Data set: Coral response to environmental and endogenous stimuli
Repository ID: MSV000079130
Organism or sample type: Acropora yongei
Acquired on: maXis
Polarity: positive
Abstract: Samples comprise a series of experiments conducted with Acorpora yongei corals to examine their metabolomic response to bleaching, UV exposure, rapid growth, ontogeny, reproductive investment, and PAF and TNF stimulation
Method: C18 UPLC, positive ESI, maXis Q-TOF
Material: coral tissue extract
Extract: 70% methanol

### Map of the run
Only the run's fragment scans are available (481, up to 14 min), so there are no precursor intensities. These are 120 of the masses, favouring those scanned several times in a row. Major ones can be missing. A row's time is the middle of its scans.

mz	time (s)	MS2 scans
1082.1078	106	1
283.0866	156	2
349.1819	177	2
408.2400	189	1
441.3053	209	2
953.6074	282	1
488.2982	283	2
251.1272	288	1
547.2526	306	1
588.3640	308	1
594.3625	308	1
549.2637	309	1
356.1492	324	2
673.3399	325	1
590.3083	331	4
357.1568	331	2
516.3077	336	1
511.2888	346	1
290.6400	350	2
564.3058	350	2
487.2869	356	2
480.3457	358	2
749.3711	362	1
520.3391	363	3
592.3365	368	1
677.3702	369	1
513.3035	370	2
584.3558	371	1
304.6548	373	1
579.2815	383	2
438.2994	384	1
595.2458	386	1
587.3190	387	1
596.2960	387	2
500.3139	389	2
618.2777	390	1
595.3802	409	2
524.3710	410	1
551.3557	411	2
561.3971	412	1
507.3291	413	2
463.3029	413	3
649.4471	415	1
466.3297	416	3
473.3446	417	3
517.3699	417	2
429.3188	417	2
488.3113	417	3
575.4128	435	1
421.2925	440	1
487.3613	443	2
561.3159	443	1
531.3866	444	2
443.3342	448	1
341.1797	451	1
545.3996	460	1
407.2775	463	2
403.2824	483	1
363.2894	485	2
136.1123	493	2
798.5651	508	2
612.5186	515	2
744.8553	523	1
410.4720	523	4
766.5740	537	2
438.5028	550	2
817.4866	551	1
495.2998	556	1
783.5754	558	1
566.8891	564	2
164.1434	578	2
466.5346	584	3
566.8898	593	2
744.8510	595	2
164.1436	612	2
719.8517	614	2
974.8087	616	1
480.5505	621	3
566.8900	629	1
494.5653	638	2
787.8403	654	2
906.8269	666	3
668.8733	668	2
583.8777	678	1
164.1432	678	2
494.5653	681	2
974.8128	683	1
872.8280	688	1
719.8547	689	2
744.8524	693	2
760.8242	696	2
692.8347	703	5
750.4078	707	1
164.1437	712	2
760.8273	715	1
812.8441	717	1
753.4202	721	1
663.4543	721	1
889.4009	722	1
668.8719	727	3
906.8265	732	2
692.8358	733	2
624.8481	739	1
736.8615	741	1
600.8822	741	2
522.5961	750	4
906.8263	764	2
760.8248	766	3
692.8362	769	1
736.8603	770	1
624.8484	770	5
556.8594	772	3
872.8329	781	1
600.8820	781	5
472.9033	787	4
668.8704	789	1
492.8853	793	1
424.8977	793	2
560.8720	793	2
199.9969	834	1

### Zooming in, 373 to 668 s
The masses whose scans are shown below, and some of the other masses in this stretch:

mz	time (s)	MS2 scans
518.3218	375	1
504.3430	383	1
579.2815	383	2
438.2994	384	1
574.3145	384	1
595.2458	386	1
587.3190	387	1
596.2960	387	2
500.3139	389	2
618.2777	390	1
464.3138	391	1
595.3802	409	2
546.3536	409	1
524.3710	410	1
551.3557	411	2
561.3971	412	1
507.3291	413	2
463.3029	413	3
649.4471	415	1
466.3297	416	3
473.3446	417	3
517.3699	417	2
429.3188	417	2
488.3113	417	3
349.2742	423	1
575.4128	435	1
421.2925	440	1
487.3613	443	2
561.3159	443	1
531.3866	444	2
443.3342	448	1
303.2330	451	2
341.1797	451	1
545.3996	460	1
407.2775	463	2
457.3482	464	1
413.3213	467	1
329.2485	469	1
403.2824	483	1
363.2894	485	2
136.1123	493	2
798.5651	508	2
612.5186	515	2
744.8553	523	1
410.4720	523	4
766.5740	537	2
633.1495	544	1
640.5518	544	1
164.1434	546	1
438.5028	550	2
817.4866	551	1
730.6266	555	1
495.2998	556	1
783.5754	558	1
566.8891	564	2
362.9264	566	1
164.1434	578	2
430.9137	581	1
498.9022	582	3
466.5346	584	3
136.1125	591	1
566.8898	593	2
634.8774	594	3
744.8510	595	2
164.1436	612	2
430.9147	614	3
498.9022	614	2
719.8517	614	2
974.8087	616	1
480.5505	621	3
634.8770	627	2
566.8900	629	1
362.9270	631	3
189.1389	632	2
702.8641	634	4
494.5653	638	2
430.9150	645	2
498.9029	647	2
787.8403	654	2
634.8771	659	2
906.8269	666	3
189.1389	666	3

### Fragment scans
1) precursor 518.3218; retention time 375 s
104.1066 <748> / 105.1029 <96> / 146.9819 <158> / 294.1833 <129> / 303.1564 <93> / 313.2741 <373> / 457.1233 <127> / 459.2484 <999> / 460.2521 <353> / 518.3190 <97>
Lipid LPC 16:0 (C24H50NO7P, [M+Na]+); chains and positions are not fixed. Confidence 0.93.

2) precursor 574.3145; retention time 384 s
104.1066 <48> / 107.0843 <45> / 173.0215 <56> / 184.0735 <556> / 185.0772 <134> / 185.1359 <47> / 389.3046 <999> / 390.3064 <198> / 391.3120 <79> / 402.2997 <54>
C28H49NO9P+; most likely C28H48NO9P as [M+H]+. No structure assigned. Confidence 0.96. Likely class: Glycerophospholipids.

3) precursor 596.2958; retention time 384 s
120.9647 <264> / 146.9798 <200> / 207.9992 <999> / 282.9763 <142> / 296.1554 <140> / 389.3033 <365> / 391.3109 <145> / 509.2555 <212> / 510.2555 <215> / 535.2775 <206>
Appears at about the same time as scan 2, and together they fit one molecule, C28H48NO9P, as [M+H]+ there and [M+Na]+ here. So this ion is probably C28H48NNaO9P+.

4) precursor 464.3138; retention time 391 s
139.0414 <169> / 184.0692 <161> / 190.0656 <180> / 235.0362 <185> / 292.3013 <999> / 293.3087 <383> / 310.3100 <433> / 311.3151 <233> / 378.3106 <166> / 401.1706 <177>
The ion is C23H47NO6P+. Confidence 0.93.

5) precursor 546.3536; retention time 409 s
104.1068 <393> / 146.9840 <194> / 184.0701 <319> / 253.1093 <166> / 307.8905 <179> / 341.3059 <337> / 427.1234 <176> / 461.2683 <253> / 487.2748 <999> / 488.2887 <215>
Neutral losses: C3H9N to 487.2748. A weak lead: LPC 18:0 or its isomer PC O-18:0, C26H54NO7P, [M+Na]+. Confidence 0.55.

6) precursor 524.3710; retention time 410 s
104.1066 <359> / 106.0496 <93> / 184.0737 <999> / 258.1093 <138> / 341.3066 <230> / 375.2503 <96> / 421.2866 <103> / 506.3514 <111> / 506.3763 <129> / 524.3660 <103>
Appears at about the same time as scan 5, and together they fit one molecule, C26H54NO7P, as [M+Na]+ there and [M+H]+ here. The ion is then C26H55NO7P+.

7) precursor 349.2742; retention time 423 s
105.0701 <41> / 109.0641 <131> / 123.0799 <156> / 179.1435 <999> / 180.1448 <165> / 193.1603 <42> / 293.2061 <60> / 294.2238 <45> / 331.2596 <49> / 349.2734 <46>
C22H37O3+; most likely C22H36O3 as [M+H]+. No structure assigned. Confidence 0.91.
Structure candidates for C22H36O3 [M+H]+, most likely first:
50% 12,15-Epoxy-13,14-dimethyleicosa-10,12,14-trienoic acid, CCCCCc1oc(C=CCCCCCCCCC(=O)O)c(C)c1C
4% 10-(4-octylfuran-3-yl)dec-8-enoic acid, CCCCCCCCc1cocc1CC=CCCCCCCC(=O)O
46% something else

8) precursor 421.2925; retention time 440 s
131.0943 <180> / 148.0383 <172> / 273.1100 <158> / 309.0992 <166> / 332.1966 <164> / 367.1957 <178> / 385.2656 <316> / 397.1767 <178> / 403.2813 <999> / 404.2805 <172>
Neutral losses: H2O to 403.2813. Best ion formula, uncertain: C25H41O5+. A better scan would help confirm this. Some main peaks are unassigned, so the spectrum may be mixed.

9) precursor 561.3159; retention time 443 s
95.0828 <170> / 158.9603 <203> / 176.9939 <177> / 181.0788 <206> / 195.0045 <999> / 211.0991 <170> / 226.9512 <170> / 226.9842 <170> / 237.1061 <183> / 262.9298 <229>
Best ion formula, uncertain: C26H51NaO9P+. A better scan would help confirm this.

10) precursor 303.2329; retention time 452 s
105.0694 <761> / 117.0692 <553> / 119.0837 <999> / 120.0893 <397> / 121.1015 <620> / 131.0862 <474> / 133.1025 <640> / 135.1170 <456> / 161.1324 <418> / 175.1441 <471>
The ion is C20H31O2+. Confidence 1.00.

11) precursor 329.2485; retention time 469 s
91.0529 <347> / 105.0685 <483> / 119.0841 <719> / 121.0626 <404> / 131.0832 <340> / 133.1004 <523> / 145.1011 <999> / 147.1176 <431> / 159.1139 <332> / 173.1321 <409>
The ion is C22H33O2+. Confidence 0.98.

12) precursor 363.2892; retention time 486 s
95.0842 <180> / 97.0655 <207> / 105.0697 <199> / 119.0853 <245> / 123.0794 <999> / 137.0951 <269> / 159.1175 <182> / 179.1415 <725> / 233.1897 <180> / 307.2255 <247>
Neutral losses: C4H8 to 307.2255. Best ion formula, uncertain: C23H39O3+. Confidence 0.82.

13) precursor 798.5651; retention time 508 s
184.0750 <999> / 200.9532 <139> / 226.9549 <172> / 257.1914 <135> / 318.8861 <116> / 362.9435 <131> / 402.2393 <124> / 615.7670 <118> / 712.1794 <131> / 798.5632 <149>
C44H81NO9P+; most likely C44H80NO9P as [M+H]+. No structure assigned. Confidence 0.75. Likely class: Glycerophospholipids.

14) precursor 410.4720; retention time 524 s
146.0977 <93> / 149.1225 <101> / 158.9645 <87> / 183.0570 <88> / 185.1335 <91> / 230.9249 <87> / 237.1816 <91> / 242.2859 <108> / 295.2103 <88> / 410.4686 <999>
Best ion formula, uncertain: C28H60N+.

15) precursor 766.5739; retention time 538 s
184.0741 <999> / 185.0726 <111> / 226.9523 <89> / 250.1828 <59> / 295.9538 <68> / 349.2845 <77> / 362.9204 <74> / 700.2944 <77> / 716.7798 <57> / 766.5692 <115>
Best ion formula, uncertain: C44H81NO7P+. Confidence 0.75. Likely class: Glycerophospholipids.

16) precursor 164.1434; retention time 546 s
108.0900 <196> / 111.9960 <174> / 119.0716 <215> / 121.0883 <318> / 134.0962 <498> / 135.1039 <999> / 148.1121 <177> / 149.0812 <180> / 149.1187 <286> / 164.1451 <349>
C11H18N+; most likely C11H17N as [M+H]+. No structure assigned. Confidence 0.88.

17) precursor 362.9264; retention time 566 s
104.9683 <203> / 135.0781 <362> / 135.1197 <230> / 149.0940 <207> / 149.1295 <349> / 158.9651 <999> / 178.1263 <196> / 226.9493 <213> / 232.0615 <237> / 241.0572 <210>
Likely salt cluster ion. A better scan would help confirm this. Confidence 0.74.

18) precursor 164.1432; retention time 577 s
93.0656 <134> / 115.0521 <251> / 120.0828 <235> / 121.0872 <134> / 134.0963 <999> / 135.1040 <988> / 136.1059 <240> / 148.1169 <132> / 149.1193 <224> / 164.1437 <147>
C11H18N+; most likely C11H17N as [M+H]+. No structure assigned. A better scan would help confirm this. Confidence 0.85.

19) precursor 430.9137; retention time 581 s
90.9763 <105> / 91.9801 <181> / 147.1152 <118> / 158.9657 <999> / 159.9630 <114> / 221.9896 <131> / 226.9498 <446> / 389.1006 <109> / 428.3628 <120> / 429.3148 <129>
Likely salt cluster ion. A better scan would help confirm this. Confidence 0.70.

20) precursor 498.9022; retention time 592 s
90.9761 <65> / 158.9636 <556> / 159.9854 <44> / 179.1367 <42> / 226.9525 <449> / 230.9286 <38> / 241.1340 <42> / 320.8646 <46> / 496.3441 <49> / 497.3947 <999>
Likely salt cluster ion. A better scan would help confirm this. Confidence 0.75.

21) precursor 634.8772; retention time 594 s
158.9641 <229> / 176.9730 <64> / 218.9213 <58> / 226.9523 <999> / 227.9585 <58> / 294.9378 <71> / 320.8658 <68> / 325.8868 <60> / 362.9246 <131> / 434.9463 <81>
Likely salt cluster ion. A better scan would help confirm this. Confidence 0.78.

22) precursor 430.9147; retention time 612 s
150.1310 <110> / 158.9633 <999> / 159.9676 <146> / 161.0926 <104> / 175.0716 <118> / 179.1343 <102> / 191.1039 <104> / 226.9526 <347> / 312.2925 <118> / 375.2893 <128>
Likely salt cluster ion. A better scan would help confirm this. Confidence 0.78.

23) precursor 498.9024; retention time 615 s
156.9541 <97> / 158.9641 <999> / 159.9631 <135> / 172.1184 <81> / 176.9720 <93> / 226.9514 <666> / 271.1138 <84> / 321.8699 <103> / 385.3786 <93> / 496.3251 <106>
Likely salt cluster ion. A better scan would help confirm this. Confidence 0.74.

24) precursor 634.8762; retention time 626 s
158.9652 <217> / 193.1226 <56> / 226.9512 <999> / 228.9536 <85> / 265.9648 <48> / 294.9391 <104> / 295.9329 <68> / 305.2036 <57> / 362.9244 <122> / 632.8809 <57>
Likely salt cluster ion. A better scan would help confirm this. Confidence 0.77.

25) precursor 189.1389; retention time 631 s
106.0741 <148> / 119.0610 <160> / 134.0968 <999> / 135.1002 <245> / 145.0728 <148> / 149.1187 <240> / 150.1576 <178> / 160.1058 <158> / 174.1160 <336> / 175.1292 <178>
The ion is C12H17N2+. A better scan would help confirm this. Confidence 0.93.

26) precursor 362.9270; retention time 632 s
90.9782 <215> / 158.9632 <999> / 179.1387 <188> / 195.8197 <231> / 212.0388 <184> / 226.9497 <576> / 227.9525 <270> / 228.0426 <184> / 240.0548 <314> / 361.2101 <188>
Likely salt cluster ion. A better scan would help confirm this. Confidence 0.62.

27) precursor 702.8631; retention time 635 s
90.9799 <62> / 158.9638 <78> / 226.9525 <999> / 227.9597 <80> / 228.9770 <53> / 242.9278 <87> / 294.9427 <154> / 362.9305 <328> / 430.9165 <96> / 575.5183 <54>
Likely salt cluster ion. A better scan would help confirm this. Confidence 0.78.

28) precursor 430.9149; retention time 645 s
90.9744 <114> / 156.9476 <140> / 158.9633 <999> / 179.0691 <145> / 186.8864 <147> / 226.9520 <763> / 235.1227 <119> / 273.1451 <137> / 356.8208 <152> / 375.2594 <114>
Likely salt cluster ion. A better scan would help confirm this. Confidence 0.72.

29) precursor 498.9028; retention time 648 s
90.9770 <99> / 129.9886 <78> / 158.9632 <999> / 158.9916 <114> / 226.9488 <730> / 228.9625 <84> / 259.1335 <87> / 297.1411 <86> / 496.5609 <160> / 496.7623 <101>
Likely salt cluster ion. A better scan would help confirm this. Confidence 0.75.

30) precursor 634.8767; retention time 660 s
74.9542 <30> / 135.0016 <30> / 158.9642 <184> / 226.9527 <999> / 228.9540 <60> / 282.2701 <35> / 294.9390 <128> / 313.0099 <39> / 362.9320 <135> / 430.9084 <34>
Likely salt cluster ion. Confidence 0.80.

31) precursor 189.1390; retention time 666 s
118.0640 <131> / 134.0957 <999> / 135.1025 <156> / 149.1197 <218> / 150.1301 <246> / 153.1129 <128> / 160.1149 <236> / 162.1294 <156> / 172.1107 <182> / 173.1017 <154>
Neutral losses: NH3 to 172.1107. C12H17N2+; most likely C12H16N2 as [M+H]+. No structure assigned. Confidence 0.89.
Structure candidates for C12H16N2 [M+H]+, most likely first:
19% Ipidacrine, Nc1c2c(nc3c1CCC3)CCCC2
5% N,N-dimethyl-4-[(prop-2-ynylamino)methyl]aniline, C#CCNCc1ccc(N(C)C)cc1
76% something else

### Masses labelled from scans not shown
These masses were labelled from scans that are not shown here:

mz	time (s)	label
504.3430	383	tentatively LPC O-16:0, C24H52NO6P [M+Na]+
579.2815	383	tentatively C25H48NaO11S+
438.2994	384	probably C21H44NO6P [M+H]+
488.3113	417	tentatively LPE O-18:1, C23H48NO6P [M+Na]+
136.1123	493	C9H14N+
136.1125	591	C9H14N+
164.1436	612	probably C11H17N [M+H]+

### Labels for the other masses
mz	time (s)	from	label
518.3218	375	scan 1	LPC 16:0, C24H50NO7P [M+Na]+
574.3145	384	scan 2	probably C28H48NO9P [M+H]+
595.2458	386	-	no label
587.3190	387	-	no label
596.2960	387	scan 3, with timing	probably [M+Na]+ of the molecule that gives 574.3145 (C28H48NO9P)
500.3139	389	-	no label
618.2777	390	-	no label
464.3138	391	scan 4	C23H47NO6P+
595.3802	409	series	probably a PEG-type polymer or detergent, in a series with steps of C2H4O
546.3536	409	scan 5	tentatively LPC 18:0 or its isomer PC O-18:0, C26H54NO7P [M+Na]+
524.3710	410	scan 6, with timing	probably [M+H]+ of the molecule that gives 546.3536 (tentatively LPC 18:0 or its isomer PC O-18:0)
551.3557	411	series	probably a PEG-type polymer or detergent, in a series with steps of C2H4O
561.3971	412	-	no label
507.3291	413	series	probably a PEG-type polymer or detergent, in a series with steps of C2H4O
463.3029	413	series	probably a PEG-type polymer or detergent, in a series with steps of C2H4O
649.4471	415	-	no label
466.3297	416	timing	probably [M+H]+ of the molecule that gives 488.3113 (tentatively LPE O-18:1)
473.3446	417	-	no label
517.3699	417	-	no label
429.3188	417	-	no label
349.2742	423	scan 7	probably C22H36O3 [M+H]+
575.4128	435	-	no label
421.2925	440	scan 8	tentatively C25H41O5+ (the spectrum may be mixed)
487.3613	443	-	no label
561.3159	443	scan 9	tentatively C26H51NaO9P+
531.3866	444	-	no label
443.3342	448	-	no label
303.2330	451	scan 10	C20H31O2+
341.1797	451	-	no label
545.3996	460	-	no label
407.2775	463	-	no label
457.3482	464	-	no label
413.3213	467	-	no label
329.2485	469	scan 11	C22H33O2+
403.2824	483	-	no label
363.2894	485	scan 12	tentatively C23H39O3+
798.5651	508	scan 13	probably C44H80NO9P [M+H]+
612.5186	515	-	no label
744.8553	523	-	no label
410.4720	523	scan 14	tentatively C28H60N+
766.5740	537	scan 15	tentatively C44H81NO7P+
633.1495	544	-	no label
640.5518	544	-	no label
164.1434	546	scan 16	probably C11H17N [M+H]+
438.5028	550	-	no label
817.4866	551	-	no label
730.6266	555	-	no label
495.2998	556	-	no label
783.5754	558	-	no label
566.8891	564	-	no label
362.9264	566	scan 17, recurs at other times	probably a salt cluster ion (perhaps background, or a peak's tail)
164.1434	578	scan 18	probably C11H17N [M+H]+
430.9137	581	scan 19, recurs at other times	probably a salt cluster ion (perhaps background, or a peak's tail)
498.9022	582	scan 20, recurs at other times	probably a salt cluster ion (perhaps background, or a peak's tail)
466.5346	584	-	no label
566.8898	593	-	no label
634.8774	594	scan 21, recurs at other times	probably a salt cluster ion (perhaps background, or a peak's tail)
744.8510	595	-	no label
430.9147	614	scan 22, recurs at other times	probably a salt cluster ion (perhaps background, or a peak's tail)
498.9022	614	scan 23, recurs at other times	probably a salt cluster ion (perhaps background, or a peak's tail)
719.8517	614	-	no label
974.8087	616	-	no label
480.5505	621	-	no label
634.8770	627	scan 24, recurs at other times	probably a salt cluster ion (perhaps background, or a peak's tail)
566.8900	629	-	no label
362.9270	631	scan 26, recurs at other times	probably a salt cluster ion (perhaps background, or a peak's tail)
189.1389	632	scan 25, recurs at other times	probably C12H17N2+ (perhaps background, or a peak's tail)
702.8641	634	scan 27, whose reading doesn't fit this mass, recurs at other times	no label (perhaps background, or a peak's tail)
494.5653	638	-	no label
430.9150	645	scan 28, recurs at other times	probably a salt cluster ion (perhaps background, or a peak's tail)
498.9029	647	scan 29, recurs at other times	probably a salt cluster ion (perhaps background, or a peak's tail)
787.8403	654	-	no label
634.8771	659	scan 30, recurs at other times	probably a salt cluster ion (perhaps background, or a peak's tail)
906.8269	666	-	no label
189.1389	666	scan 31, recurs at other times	probably C12H16N2 [M+H]+ (perhaps background, or a peak's tail)

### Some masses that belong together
- At 384 s, 2 masses probably come from one molecule, C28H48NO9P: 574.3145 [M+H]+ and 596.2960 [M+Na]+.
- At 409 s, 2 masses probably come from one molecule, tentatively LPC 18:0 or its isomer PC O-18:0 (C26H54NO7P): 546.3536 [M+Na]+ and 524.3710 [M+H]+.
- At 417 s, 2 masses probably come from one molecule, tentatively LPE O-18:1 (C23H48NO6P): 488.3113 [M+Na]+ and 466.3297 [M+H]+.